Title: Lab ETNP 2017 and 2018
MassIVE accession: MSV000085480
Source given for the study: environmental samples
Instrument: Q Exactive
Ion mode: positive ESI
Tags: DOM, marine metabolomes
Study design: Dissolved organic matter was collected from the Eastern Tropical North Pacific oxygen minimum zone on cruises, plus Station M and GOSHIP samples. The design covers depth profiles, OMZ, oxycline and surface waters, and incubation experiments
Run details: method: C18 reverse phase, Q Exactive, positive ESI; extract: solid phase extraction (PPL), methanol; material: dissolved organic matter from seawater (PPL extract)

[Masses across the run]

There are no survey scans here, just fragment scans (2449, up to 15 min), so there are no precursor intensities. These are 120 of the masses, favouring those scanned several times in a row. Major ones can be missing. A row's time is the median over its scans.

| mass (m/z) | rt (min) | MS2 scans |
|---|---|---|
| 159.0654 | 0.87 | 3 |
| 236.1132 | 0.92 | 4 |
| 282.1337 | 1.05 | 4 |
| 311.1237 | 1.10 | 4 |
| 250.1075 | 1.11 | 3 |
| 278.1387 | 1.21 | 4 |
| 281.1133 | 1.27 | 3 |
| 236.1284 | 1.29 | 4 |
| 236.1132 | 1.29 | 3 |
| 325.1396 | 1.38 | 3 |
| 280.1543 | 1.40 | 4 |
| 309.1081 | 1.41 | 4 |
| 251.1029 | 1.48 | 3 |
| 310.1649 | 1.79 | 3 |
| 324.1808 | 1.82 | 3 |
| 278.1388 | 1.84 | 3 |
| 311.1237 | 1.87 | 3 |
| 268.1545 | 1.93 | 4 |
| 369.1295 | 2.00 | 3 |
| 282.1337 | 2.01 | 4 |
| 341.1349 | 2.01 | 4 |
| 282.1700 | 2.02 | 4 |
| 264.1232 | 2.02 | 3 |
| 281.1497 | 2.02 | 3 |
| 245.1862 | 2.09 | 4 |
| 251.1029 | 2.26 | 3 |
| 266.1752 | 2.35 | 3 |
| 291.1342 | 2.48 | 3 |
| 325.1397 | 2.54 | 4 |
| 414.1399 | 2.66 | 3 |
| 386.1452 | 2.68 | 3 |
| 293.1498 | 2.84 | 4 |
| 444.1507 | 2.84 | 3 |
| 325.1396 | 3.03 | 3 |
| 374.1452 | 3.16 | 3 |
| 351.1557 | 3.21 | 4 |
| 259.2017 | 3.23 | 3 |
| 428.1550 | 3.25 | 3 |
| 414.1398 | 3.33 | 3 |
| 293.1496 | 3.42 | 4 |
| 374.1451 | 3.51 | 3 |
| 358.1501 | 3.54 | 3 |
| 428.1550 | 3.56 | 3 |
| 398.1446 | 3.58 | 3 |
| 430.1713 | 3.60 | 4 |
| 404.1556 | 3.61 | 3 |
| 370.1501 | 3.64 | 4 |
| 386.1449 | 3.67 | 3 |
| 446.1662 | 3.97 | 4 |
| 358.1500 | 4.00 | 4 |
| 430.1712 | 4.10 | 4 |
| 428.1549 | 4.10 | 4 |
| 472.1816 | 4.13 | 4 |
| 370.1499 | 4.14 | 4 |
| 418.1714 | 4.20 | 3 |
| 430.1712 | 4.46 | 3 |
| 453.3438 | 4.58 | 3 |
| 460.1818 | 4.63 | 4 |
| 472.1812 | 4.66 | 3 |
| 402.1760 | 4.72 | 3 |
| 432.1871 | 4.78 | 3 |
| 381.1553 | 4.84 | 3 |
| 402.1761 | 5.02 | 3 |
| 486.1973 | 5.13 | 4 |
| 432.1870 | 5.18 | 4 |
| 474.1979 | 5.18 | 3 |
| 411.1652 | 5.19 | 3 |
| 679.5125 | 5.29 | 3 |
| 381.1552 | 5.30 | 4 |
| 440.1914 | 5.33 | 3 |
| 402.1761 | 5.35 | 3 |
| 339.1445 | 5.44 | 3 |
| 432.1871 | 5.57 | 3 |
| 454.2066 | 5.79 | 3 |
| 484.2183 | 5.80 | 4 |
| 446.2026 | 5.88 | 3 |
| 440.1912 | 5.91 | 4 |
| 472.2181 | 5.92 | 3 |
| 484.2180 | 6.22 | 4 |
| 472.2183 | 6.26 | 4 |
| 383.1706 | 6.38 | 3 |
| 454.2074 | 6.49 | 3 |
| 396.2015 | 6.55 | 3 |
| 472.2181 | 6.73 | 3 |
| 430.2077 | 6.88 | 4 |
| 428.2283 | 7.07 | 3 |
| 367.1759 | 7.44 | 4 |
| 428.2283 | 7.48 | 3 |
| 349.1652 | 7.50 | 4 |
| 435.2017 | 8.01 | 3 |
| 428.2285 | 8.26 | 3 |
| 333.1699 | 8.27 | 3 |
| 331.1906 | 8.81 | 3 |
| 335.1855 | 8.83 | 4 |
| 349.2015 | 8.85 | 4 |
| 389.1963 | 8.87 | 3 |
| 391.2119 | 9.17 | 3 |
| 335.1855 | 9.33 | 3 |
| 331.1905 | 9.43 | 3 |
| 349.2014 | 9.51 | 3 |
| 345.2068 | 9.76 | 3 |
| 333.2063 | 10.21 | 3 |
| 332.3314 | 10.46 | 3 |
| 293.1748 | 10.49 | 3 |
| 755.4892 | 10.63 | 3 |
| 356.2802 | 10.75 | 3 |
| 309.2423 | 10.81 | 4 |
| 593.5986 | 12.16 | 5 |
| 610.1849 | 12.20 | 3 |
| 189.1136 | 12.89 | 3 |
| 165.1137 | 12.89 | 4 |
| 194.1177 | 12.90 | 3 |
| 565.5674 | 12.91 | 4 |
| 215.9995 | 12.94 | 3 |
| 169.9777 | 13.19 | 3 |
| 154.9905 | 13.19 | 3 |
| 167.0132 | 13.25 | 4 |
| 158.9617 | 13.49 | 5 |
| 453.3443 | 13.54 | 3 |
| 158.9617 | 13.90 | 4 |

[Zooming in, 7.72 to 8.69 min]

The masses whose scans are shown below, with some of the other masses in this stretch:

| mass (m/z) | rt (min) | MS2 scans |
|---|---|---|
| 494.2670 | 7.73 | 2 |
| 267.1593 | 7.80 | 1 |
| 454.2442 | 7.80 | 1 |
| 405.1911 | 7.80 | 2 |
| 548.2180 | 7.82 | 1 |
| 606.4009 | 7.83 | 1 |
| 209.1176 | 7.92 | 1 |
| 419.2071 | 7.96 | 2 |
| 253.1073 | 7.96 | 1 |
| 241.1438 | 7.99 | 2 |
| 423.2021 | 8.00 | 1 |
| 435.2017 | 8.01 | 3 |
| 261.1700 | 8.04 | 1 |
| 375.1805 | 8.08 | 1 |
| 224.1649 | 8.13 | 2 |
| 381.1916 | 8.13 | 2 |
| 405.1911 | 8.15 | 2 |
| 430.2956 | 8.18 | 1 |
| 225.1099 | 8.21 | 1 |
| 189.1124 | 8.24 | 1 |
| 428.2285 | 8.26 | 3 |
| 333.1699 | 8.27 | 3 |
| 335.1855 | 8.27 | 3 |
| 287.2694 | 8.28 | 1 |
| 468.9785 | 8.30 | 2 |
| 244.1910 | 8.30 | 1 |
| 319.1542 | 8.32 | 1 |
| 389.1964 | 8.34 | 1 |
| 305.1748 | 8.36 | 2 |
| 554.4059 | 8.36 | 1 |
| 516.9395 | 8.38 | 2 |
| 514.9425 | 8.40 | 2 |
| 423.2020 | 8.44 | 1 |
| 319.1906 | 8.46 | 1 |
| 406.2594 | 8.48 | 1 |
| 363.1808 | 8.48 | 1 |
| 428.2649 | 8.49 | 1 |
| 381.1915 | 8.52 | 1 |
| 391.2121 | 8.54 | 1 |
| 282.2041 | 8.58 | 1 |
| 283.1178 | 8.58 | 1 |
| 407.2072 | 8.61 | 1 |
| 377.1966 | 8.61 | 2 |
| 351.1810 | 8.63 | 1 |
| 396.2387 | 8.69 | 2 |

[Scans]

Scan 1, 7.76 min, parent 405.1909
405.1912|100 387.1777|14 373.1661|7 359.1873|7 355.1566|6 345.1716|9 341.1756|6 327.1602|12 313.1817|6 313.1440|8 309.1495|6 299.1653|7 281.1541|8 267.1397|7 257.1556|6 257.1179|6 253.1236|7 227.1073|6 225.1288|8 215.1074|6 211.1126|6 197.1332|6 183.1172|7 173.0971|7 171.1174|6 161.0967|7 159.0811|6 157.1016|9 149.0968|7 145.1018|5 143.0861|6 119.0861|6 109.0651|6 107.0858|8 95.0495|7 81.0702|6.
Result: Ion C22H29O7+, likely [M+H]+ of C22H28O7; structure open. Confidence 0.83.
Assigned peaks:
  81.0702 C6H9+
  95.0495 C6H7O+
  107.0858 C8H11+
  109.0651 C7H9O+
  119.0861 C9H11+
  143.0861 C11H11+
  145.1018 C11H13+
  149.0968 C10H13O+
  157.1016 C12H13+
  159.0811 C11H11O+
  161.0967 C11H13O+
  171.1174 C13H15+
  173.0971 C12H13O+
  183.1172 C14H15+
  197.1332 C15H17+
  211.1126 C15H15O+
  215.1074 C14H15O2+
  227.1073 C15H15O2+
  253.1236 C17H17O2+
  257.1179 C16H17O3+
  281.1541 C19H21O2+
  299.1653 C19H23O3+
  309.1495 C20H21O3+
  313.1440 C19H21O4+ (loss of C3H8O3)
  327.1602 C20H23O4+ (loss of C2H6O3)
  341.1756 C21H25O4+ (loss of CH2O2 + H2O)
  373.1661 C21H25O6+ (loss of CH4O)
  405.1912 C22H29O7+ (precursor)

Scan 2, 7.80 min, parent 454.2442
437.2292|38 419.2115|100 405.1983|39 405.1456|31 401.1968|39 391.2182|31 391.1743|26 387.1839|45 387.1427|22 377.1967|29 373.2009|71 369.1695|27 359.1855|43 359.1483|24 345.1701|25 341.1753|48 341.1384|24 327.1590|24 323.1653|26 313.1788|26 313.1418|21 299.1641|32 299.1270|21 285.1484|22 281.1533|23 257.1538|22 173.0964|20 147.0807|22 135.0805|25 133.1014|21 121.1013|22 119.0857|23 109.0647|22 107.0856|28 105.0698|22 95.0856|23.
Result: Ion C23H36NO8+, likely [M+NH4]+ of C23H32O8; structure open. Confidence 0.95.
Assigned peaks:
  95.0856 C7H11+
  105.0698 C8H9+
  107.0856 C8H11+
  109.0647 C7H9O+
  119.0857 C9H11+
  121.1013 C9H13+
  133.1014 C10H13+
  135.0805 C9H11O+
  147.0807 C10H11O+
  173.0964 C12H13O+
  257.1538 C17H21O2+
  313.1788 C20H25O3+
  323.1653 C21H23O3+
  327.1590 C20H23O4+
  341.1384 C20H21O5+
  341.1753 C21H25O4+
  345.1701 C20H25O5+
  359.1483 C20H23O6+
  359.1855 C21H27O5+
  369.1695 C22H25O5+
  373.2009 C22H29O5+
  377.1967 C21H29O6+ (loss of C2H7NO2)
  391.1743 C21H27O7+
  401.1968 C23H29O6+ (loss of 2 H2O + NH3)

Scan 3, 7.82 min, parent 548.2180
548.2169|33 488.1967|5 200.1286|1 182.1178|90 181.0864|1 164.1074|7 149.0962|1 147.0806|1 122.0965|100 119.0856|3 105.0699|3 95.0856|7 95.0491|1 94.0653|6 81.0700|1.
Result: Ranked ion formulas (unconfirmed): C20H38NO16+, score 0.56; C24H40NO9P2+, score 0.36. Under C20H38NO16+: assigned ions: 488.1967 C18H34NO14+, 182.1178 C10H16NO2+, 164.1074 C10H14NO+, 122.0965 C8H12N+, 95.0856 C7H11+, 94.0653 C6H8N+. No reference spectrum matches.

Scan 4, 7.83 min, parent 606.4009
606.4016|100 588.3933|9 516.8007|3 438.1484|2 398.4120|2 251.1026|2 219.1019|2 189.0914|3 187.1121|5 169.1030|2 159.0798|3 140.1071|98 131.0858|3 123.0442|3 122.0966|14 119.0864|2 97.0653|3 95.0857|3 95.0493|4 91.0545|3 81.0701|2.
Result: Composition C34H56NO8+; not identified further. Confidence 0.96.
Assigned peaks:
  122.0966 C8H12N+
  140.1071 C8H14NO+
  187.1121 C13H15O+
  606.4016 C34H56NO8+ (precursor)

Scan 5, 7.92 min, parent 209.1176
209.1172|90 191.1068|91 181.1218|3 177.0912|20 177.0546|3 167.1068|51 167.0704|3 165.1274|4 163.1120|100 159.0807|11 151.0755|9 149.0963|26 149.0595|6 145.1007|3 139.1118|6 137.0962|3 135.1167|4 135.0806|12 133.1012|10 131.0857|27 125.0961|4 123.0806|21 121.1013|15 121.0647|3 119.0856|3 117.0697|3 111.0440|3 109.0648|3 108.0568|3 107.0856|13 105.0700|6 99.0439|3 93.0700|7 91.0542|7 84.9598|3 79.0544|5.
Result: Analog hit: 1-acetyl-2,4-dimethoxybenzene | COc1ccc(C(C)=O)c(OC)c1 | [M+H]+ | delta +28.0313 | +C2H4. Likely C12H16O3, observed as [M+H]+. Treat the relationship as a lead only.
Assigned peaks:
  79.0544 C6H7+
  91.0542 C7H7+
  93.0700 C7H9+
  105.0700 C8H9+
  107.0856 C8H11+
  109.0648 C7H9O+
  117.0697 C9H9+ (loss of C3H8O3)
  119.0856 C9H11+ (loss of C3H6O3)
  121.0647 C8H9O+ (loss of C4H8O2)
  121.1013 C9H13+ (loss of C3H4O3)
  123.0806 C8H11O+ (loss of C4H6O2)
  131.0857 C10H11+ (loss of C2H6O3)
  133.1012 C10H13+ (loss of C2H4O3)
  135.0806 C9H11O+ (loss of C3H6O2)
  135.1167 C10H15+ (loss of C2H2O3)
  137.0962 C9H13O+ (loss of C3H4O2)
  145.1007 C11H13+ (loss of CH2O2 + H2O)
  149.0963 C10H13O+ (loss of C2H4O2)
  151.0755 C9H11O2+ (loss of C3H6O)
  159.0807 C11H11O+
  163.1120 C11H15O+ (loss of CH2O2)
  167.1068 C10H15O2+ (loss of C2H2O)
  191.1068 C12H15O2+ (loss of H2O)
  209.1172 C12H17O3+ (precursor)

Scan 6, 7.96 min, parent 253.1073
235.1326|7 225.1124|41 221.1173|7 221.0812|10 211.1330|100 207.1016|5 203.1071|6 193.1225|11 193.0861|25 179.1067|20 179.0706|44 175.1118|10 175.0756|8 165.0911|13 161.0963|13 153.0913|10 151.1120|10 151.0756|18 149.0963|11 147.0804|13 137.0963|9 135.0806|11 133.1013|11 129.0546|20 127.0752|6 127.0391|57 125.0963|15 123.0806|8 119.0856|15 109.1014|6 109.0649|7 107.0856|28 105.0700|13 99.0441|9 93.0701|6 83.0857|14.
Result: Composition C13H17O5+; not identified further. Confidence 1.00.
Assigned peaks:
  83.0857 C6H11+
  93.0701 C7H9+
  99.0441 C5H7O2+
  105.0700 C8H9+
  107.0856 C8H11+
  109.0649 C7H9O+
  109.1014 C8H13+
  119.0856 C9H11+
  123.0806 C8H11O+
  125.0963 C8H13O+
  127.0391 C6H7O3+
  127.0752 C7H11O2+
  129.0546 C6H9O3+
  133.1013 C10H13+
  135.0806 C9H11O+
  137.0963 C9H13O+
  147.0804 C10H11O+
  149.0963 C10H13O+
  151.0756 C9H11O2+
  151.1120 C10H15O+
  153.0913 C9H13O2+
  161.0963 C11H13O+ (loss of C2H4O4)
  165.0911 C10H13O2+ (loss of C3H4O3)
  175.0756 C11H11O2+ (loss of C2H6O3)
  175.1118 C12H15O+ (loss of CH2O4)
  179.0706 C10H11O3+ (loss of C3H6O2)
  179.1067 C11H15O2+ (loss of C2H2O3)
  193.0861 C11H13O3+ (loss of C2H4O2)
  207.1016 C12H15O3+ (loss of CH2O2)
  221.0812 C12H13O4+ (loss of CH4O)
  225.1124 C12H17O4+ (loss of CO)

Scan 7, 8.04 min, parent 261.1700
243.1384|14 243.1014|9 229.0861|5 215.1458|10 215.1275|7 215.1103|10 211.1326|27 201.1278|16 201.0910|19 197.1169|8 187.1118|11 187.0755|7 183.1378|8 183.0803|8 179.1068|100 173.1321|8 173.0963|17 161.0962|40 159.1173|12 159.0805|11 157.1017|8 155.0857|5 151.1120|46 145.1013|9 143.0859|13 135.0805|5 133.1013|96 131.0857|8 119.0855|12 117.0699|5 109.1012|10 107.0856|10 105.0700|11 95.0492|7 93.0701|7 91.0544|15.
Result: Ion C13H25O5+, likely [M+H]+ of C13H24O5; structure open. Confidence 0.98.
Assigned peaks:
  91.0544 C7H7+
  93.0701 C7H9+
  95.0492 C6H7O+
  105.0700 C8H9+
  107.0856 C8H11+
  109.1012 C8H13+
  117.0699 C9H9+
  119.0855 C9H11+
  131.0857 C10H11+
  133.1013 C10H13+
  135.0805 C9H11O+
  143.0859 C11H11+
  145.1013 C11H13+
  151.1120 C10H15O+
  157.1017 C12H13+
  159.0805 C11H11O+
  159.1173 C12H15+
  161.0962 C11H13O+
  173.0963 C12H13O+
  179.1068 C11H15O2+
  183.1378 C11H19O2+ (loss of C2H6O3)
  197.1169 C11H17O3+
  211.1326 C12H19O3+
  215.1275 C11H19O4+ (loss of C2H6O)

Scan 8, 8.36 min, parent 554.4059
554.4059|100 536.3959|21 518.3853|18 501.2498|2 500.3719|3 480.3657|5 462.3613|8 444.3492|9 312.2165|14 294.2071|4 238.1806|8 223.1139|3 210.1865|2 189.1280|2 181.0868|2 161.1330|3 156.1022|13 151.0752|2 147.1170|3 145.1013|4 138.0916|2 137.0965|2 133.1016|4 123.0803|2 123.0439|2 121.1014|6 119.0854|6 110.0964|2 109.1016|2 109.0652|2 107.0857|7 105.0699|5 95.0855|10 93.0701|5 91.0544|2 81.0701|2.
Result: Ion C31H56NO7+, likely [M+H]+ of C31H55NO7; structure open. Confidence 0.85.
Assigned peaks:
  81.0701 C6H9+
  91.0544 C7H7+
  93.0701 C7H9+
  95.0855 C7H11+
  105.0699 C8H9+
  107.0857 C8H11+
  109.0652 C7H9O+
  109.1016 C8H13+
  110.0964 C7H12N+
  119.0854 C9H11+
  121.1014 C9H13+
  123.0439 C7H7O2+
  123.0803 C8H11O+
  133.1016 C10H13+
  137.0965 C9H13O+
  138.0916 C8H12NO+
  145.1013 C11H13+
  147.1170 C11H15+
  151.0752 C9H11O2+
  156.1022 C8H14NO2+
  161.1330 C12H17+
  181.0868 C10H13O3+
  189.1280 C13H17O+
  238.1806 C14H24NO2+
  294.2071 C17H28NO3+
  312.2165 C17H30NO4+
  444.3492 C28H46NO3+
  500.3719 C31H50NO4+ (loss of 3 H2O)
  518.3853 C31H52NO5+ (loss of 2 H2O)
  536.3959 C31H54NO6+ (loss of H2O)
  554.4059 C31H56NO7+ (precursor)

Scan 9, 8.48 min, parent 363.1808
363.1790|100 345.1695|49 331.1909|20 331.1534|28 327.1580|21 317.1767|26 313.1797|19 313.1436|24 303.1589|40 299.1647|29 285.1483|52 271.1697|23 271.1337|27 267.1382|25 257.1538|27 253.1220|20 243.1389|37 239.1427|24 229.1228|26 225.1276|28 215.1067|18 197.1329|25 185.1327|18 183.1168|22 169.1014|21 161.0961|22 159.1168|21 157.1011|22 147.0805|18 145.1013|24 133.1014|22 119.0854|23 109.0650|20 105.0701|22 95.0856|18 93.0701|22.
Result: Composition C20H27O6+; not identified further. Confidence 1.00.
Assigned peaks:
  93.0701 C7H9+
  95.0856 C7H11+
  105.0701 C8H9+
  109.0650 C7H9O+
  119.0854 C9H11+
  133.1014 C10H13+
  145.1013 C11H13+
  147.0805 C10H11O+
  157.1011 C12H13+
  159.1168 C12H15+
  161.0961 C11H13O+
  169.1014 C13H13+
  183.1168 C14H15+
  185.1327 C14H17+
  197.1329 C15H17+
  215.1067 C14H15O2+
  225.1276 C16H17O+
  229.1228 C15H17O2+
  239.1427 C17H19O+
  243.1389 C16H19O2+
  253.1220 C17H17O2+
  257.1538 C17H21O2+
  267.1382 C18H19O2+
  271.1337 C17H19O3+ (loss of C3H8O3)
  271.1697 C18H23O2+ (loss of C2H4O4)
  285.1483 C18H21O3+ (loss of C2H6O3)
  299.1647 C19H23O3+ (loss of CH2O2 + H2O)
  303.1589 C18H23O4+ (loss of C2H4O2)
  313.1436 C19H21O4+
  327.1580 C20H23O4+ (loss of 2 H2O)
  331.1534 C19H23O5+ (loss of CH4O)
  345.1695 C20H25O5+ (loss of H2O)
  363.1790 C20H27O6+ (precursor)

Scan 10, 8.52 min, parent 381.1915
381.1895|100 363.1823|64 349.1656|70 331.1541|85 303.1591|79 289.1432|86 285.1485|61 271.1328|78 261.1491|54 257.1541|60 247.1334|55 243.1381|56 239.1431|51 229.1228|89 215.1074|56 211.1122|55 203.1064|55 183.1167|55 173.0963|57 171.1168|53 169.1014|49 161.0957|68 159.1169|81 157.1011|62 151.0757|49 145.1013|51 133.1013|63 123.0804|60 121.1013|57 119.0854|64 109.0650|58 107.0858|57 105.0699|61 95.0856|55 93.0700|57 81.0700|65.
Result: Ion C20H29O7+, likely [M+H]+ of C20H28O7; structure open. Confidence 0.86.
Assigned peaks:
  81.0700 C6H9+
  93.0700 C7H9+
  95.0856 C7H11+
  105.0699 C8H9+
  107.0858 C8H11+
  109.0650 C7H9O+
  119.0854 C9H11+
  121.1013 C9H13+
  123.0804 C8H11O+
  133.1013 C10H13+
  145.1013 C11H13+
  151.0757 C9H11O2+
  157.1011 C12H13+
  159.1169 C12H15+
  161.0957 C11H13O+
  169.1014 C13H13+
  171.1168 C13H15+
  173.0963 C12H13O+
  183.1167 C14H15+
  203.1064 C13H15O2+
  215.1074 C14H15O2+
  229.1228 C15H17O2+
  239.1431 C17H19O+
  243.1381 C16H19O2+
  247.1334 C15H19O3+
  257.1541 C17H21O2+
  261.1491 C16H21O3+
  271.1328 C17H19O3+
  285.1485 C18H21O3+
  289.1432 C17H21O4+ (loss of C3H8O3)
  303.1591 C18H23O4+ (loss of C2H6O3)
  331.1541 C19H23O5+
  349.1656 C19H25O6+ (loss of CH4O)
  381.1895 C20H29O7+ (precursor)

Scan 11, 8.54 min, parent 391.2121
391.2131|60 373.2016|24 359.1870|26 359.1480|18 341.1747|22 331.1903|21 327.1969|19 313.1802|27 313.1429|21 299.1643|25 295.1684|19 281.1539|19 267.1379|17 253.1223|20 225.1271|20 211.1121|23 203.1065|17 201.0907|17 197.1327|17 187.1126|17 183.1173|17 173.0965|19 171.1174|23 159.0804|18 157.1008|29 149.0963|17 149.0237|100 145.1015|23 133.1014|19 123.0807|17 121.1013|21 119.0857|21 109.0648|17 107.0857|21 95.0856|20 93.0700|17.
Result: Composition C22H31O6+; not identified further. Confidence 1.00.
Assigned peaks:
  93.0700 C7H9+
  95.0856 C7H11+
  107.0857 C8H11+
  109.0648 C7H9O+
  119.0857 C9H11+
  121.1013 C9H13+
  123.0807 C8H11O+
  133.1014 C10H13+
  145.1015 C11H13+
  149.0237 C8H5O3+
  149.0963 C10H13O+
  157.1008 C12H13+
  159.0804 C11H11O+
  171.1174 C13H15+
  173.0965 C12H13O+
  183.1173 C14H15+
  187.1126 C13H15O+
  197.1327 C15H17+
  201.0907 C13H13O2+
  203.1065 C13H15O2+
  211.1121 C15H15O+
  225.1271 C16H17O+
  281.1539 C19H21O2+
  295.1684 C20H23O2+
  299.1643 C19H23O3+ (loss of C3H8O3)
  313.1429 C19H21O4+
  313.1802 C20H25O3+ (loss of C2H6O3)
  327.1969 C21H27O3+ (loss of CH2O2 + H2O)
  331.1903 C20H27O4+ (loss of C2H4O2)
  341.1747 C21H25O4+
  359.1870 C21H27O5+ (loss of CH4O)
  373.2016 C22H29O5+ (loss of H2O)
  391.2131 C22H31O6+ (precursor)

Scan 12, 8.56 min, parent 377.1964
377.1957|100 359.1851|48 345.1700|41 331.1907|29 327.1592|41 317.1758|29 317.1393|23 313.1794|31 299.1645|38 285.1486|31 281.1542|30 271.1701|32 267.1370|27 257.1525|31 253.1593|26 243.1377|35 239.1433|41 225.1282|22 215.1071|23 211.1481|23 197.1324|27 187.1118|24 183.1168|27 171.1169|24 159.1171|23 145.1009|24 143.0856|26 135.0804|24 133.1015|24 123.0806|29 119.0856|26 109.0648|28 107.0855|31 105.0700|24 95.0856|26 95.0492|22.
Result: Composition C21H29O6+; not identified further. Confidence 1.00.
Assigned peaks:
  95.0492 C6H7O+
  95.0856 C7H11+
  105.0700 C8H9+
  107.0855 C8H11+
  109.0648 C7H9O+
  119.0856 C9H11+
  123.0806 C8H11O+
  133.1015 C10H13+
  135.0804 C9H11O+
  143.0856 C11H11+
  145.1009 C11H13+
  159.1171 C12H15+
  171.1169 C13H15+
  183.1168 C14H15+
  187.1118 C13H15O+
  197.1324 C15H17+
  211.1481 C16H19+
  215.1071 C14H15O2+
  225.1282 C16H17O+
  239.1433 C17H19O+
  243.1377 C16H19O2+
  253.1593 C18H21O+
  267.1370 C18H19O2+
  271.1701 C18H23O2+
  281.1542 C19H21O2+
  285.1486 C18H21O3+ (loss of C3H8O3)
  299.1645 C19H23O3+ (loss of C2H6O3)
  313.1794 C20H25O3+ (loss of CH2O2 + H2O)
  317.1393 C18H21O5+ (loss of C3H8O)
  317.1758 C19H25O4+ (loss of C2H4O2)
  327.1592 C20H23O4+
  331.1907 C20H27O4+ (loss of CH2O2)
  345.1700 C20H25O5+ (loss of CH4O)
  359.1851 C21H27O5+ (loss of H2O)
  377.1957 C21H29O6+ (precursor)

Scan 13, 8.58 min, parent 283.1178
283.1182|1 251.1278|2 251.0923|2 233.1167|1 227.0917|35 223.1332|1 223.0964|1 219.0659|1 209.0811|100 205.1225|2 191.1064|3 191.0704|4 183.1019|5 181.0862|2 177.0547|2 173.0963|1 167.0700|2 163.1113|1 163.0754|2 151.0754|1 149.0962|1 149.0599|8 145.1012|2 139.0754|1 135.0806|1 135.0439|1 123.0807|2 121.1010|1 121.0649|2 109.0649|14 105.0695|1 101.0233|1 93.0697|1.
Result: Ion C14H19O6+, likely [M+H]+ of C14H18O6; structure open. Confidence 0.98.
Assigned peaks:
  109.0649 C7H9O+
  149.0599 C9H9O2+
  183.1019 C10H15O3+
  191.0704 C11H11O3+ (loss of C3H8O3)
  209.0811 C11H13O4+ (loss of C3H6O2)
  227.0917 C11H15O5+ (loss of C3H4O)
  283.1182 C14H19O6+ (precursor)

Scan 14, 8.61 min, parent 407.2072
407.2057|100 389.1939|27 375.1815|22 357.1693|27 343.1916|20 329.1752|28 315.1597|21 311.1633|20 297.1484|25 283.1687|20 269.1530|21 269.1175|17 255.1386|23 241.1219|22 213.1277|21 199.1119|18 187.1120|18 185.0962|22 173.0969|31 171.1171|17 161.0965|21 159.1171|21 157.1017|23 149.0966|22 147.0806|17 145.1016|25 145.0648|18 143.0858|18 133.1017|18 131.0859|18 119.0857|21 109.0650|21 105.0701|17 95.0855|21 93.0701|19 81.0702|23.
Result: Ion C22H31O7+, likely [M+H]+ of C22H30O7; structure open. Confidence 0.83.
Assigned peaks:
  81.0702 C6H9+
  93.0701 C7H9+
  95.0855 C7H11+
  105.0701 C8H9+
  109.0650 C7H9O+
  119.0857 C9H11+
  131.0859 C10H11+
  133.1017 C10H13+
  143.0858 C11H11+
  145.0648 C10H9O+
  145.1016 C11H13+
  147.0806 C10H11O+
  149.0966 C10H13O+
  157.1017 C12H13+
  159.1171 C12H15+
  161.0965 C11H13O+
  171.1171 C13H15+
  173.0969 C12H13O+
  185.0962 C13H13O+
  187.1120 C13H15O+
  199.1119 C14H15O+
  213.1277 C15H17O+
  241.1219 C16H17O2+
  255.1386 C17H19O2+
  269.1530 C18H21O2+
  283.1687 C19H23O2+
  297.1484 C19H21O3+
  311.1633 C20H23O3+
  315.1597 C19H23O4+ (loss of C3H8O3)
  329.1752 C20H25O4+ (loss of C2H6O3)
  343.1916 C21H27O4+ (loss of CH2O2 + H2O)
  357.1693 C21H25O5+
  375.1815 C21H27O6+ (loss of CH4O)
  407.2057 C22H31O7+ (precursor)

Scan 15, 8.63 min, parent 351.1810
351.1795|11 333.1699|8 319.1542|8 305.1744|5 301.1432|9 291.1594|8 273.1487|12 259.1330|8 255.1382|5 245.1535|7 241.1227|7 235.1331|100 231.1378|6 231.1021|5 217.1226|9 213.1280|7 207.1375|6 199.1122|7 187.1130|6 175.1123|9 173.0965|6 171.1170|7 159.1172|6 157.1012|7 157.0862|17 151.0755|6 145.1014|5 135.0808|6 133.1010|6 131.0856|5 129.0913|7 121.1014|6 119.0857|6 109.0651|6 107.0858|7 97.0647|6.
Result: Composition C19H27O6+; not identified further. Confidence 1.00.
Assigned peaks:
  97.0647 C6H9O+
  107.0858 C8H11+
  109.0651 C7H9O+
  119.0857 C9H11+
  121.1014 C9H13+
  129.0913 C7H13O2+
  131.0856 C10H11+
  133.1010 C10H13+
  135.0808 C9H11O+
  145.1014 C11H13+
  151.0755 C9H11O2+
  157.0862 C8H13O3+
  157.1012 C12H13+
  159.1172 C12H15+
  171.1170 C13H15+
  173.0965 C12H13O+
  175.1123 C12H15O+
  199.1122 C14H15O+
  207.1375 C13H19O2+
  213.1280 C15H17O+
  217.1226 C14H17O2+
  231.1021 C14H15O3+
  231.1378 C15H19O2+
  235.1331 C14H19O3+
  241.1227 C16H17O2+
  245.1535 C16H21O2+
  255.1382 C17H19O2+
  259.1330 C16H19O3+ (loss of C3H8O3)
  273.1487 C17H21O3+ (loss of C2H6O3)
  291.1594 C17H23O4+ (loss of C2H4O2)
  301.1432 C18H21O4+
  305.1744 C18H25O4+ (loss of CH2O2)
  319.1542 C18H23O5+ (loss of CH4O)
  333.1699 C19H25O5+ (loss of H2O)
  351.1795 C19H27O6+ (precursor)

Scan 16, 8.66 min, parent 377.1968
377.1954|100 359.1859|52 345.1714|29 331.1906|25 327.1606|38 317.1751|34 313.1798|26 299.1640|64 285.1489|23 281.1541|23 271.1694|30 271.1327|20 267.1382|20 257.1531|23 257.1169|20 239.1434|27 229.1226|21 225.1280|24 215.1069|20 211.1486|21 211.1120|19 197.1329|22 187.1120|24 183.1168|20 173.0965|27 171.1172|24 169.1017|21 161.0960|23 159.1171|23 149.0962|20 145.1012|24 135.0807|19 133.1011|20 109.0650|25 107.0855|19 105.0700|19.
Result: Composition C21H29O6+; not identified further. Confidence 1.00.
Assigned peaks:
  105.0700 C8H9+
  107.0855 C8H11+
  109.0650 C7H9O+
  133.1011 C10H13+
  135.0807 C9H11O+
  145.1012 C11H13+
  149.0962 C10H13O+
  159.1171 C12H15+
  161.0960 C11H13O+
  169.1017 C13H13+
  171.1172 C13H15+
  173.0965 C12H13O+
  183.1168 C14H15+
  187.1120 C13H15O+
  197.1329 C15H17+
  211.1120 C15H15O+
  211.1486 C16H19+
  215.1069 C14H15O2+
  225.1280 C16H17O+
  229.1226 C15H17O2+
  239.1434 C17H19O+
  257.1169 C16H17O3+
  257.1531 C17H21O2+
  267.1382 C18H19O2+
  271.1327 C17H19O3+
  271.1694 C18H23O2+
  281.1541 C19H21O2+
  285.1489 C18H21O3+ (loss of C3H8O3)
  299.1640 C19H23O3+ (loss of C2H6O3)
  313.1798 C20H25O3+ (loss of CH2O2 + H2O)
  317.1751 C19H25O4+ (loss of C2H4O2)
  327.1606 C20H23O4+
  331.1906 C20H27O4+ (loss of CH2O2)
  345.1714 C20H25O5+ (loss of CH4O)
  359.1859 C21H27O5+ (loss of H2O)
  377.1954 C21H29O6+ (precursor)

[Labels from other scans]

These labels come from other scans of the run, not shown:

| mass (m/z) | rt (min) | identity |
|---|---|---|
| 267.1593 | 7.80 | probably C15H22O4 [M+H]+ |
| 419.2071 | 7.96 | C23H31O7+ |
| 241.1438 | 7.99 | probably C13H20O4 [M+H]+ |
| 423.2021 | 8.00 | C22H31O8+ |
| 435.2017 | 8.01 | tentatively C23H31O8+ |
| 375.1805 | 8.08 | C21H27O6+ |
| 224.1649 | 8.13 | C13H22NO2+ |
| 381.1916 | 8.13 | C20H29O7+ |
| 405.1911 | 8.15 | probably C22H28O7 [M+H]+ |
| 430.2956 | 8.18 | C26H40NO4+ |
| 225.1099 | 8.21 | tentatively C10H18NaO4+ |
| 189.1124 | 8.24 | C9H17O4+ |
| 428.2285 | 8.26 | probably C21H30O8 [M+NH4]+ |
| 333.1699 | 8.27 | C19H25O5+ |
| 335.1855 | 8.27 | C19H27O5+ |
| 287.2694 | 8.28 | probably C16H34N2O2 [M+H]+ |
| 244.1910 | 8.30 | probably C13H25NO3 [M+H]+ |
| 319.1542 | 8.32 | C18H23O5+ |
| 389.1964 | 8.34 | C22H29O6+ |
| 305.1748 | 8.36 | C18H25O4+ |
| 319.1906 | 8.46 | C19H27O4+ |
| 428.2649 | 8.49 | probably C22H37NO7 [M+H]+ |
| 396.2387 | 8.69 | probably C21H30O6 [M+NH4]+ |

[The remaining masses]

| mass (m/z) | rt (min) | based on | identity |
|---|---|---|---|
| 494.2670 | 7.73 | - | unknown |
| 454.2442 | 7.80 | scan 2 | probably C23H32O8 [M+NH4]+ |
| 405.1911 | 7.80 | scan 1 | probably C22H28O7 [M+H]+ |
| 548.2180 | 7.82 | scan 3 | unknown |
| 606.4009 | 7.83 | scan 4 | C34H56NO8+ |
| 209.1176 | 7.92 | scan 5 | probably C12H16O3 [M+H]+ |
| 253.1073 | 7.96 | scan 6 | C13H17O5+ |
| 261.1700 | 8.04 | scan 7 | probably C13H24O5 [M+H]+ |
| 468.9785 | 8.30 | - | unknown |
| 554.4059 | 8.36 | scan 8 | probably C31H55NO7 [M+H]+ |
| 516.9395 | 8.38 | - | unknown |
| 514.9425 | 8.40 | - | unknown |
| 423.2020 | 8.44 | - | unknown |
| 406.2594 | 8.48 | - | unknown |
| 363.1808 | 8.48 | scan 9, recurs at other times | C20H27O6+ (perhaps background, or a peak's tail) |
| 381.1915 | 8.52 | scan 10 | probably C20H28O7 [M+H]+ |
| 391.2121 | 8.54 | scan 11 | C22H31O6+ |
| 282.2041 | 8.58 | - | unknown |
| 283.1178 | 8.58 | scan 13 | probably C14H18O6 [M+H]+ |
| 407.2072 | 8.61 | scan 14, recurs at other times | probably C22H30O7 [M+H]+ (perhaps background, or a peak's tail) |
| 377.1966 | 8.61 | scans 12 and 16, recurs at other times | C21H29O6+ (perhaps background, or a peak's tail) |
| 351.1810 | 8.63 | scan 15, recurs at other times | C19H27O6+ (perhaps background, or a peak's tail) |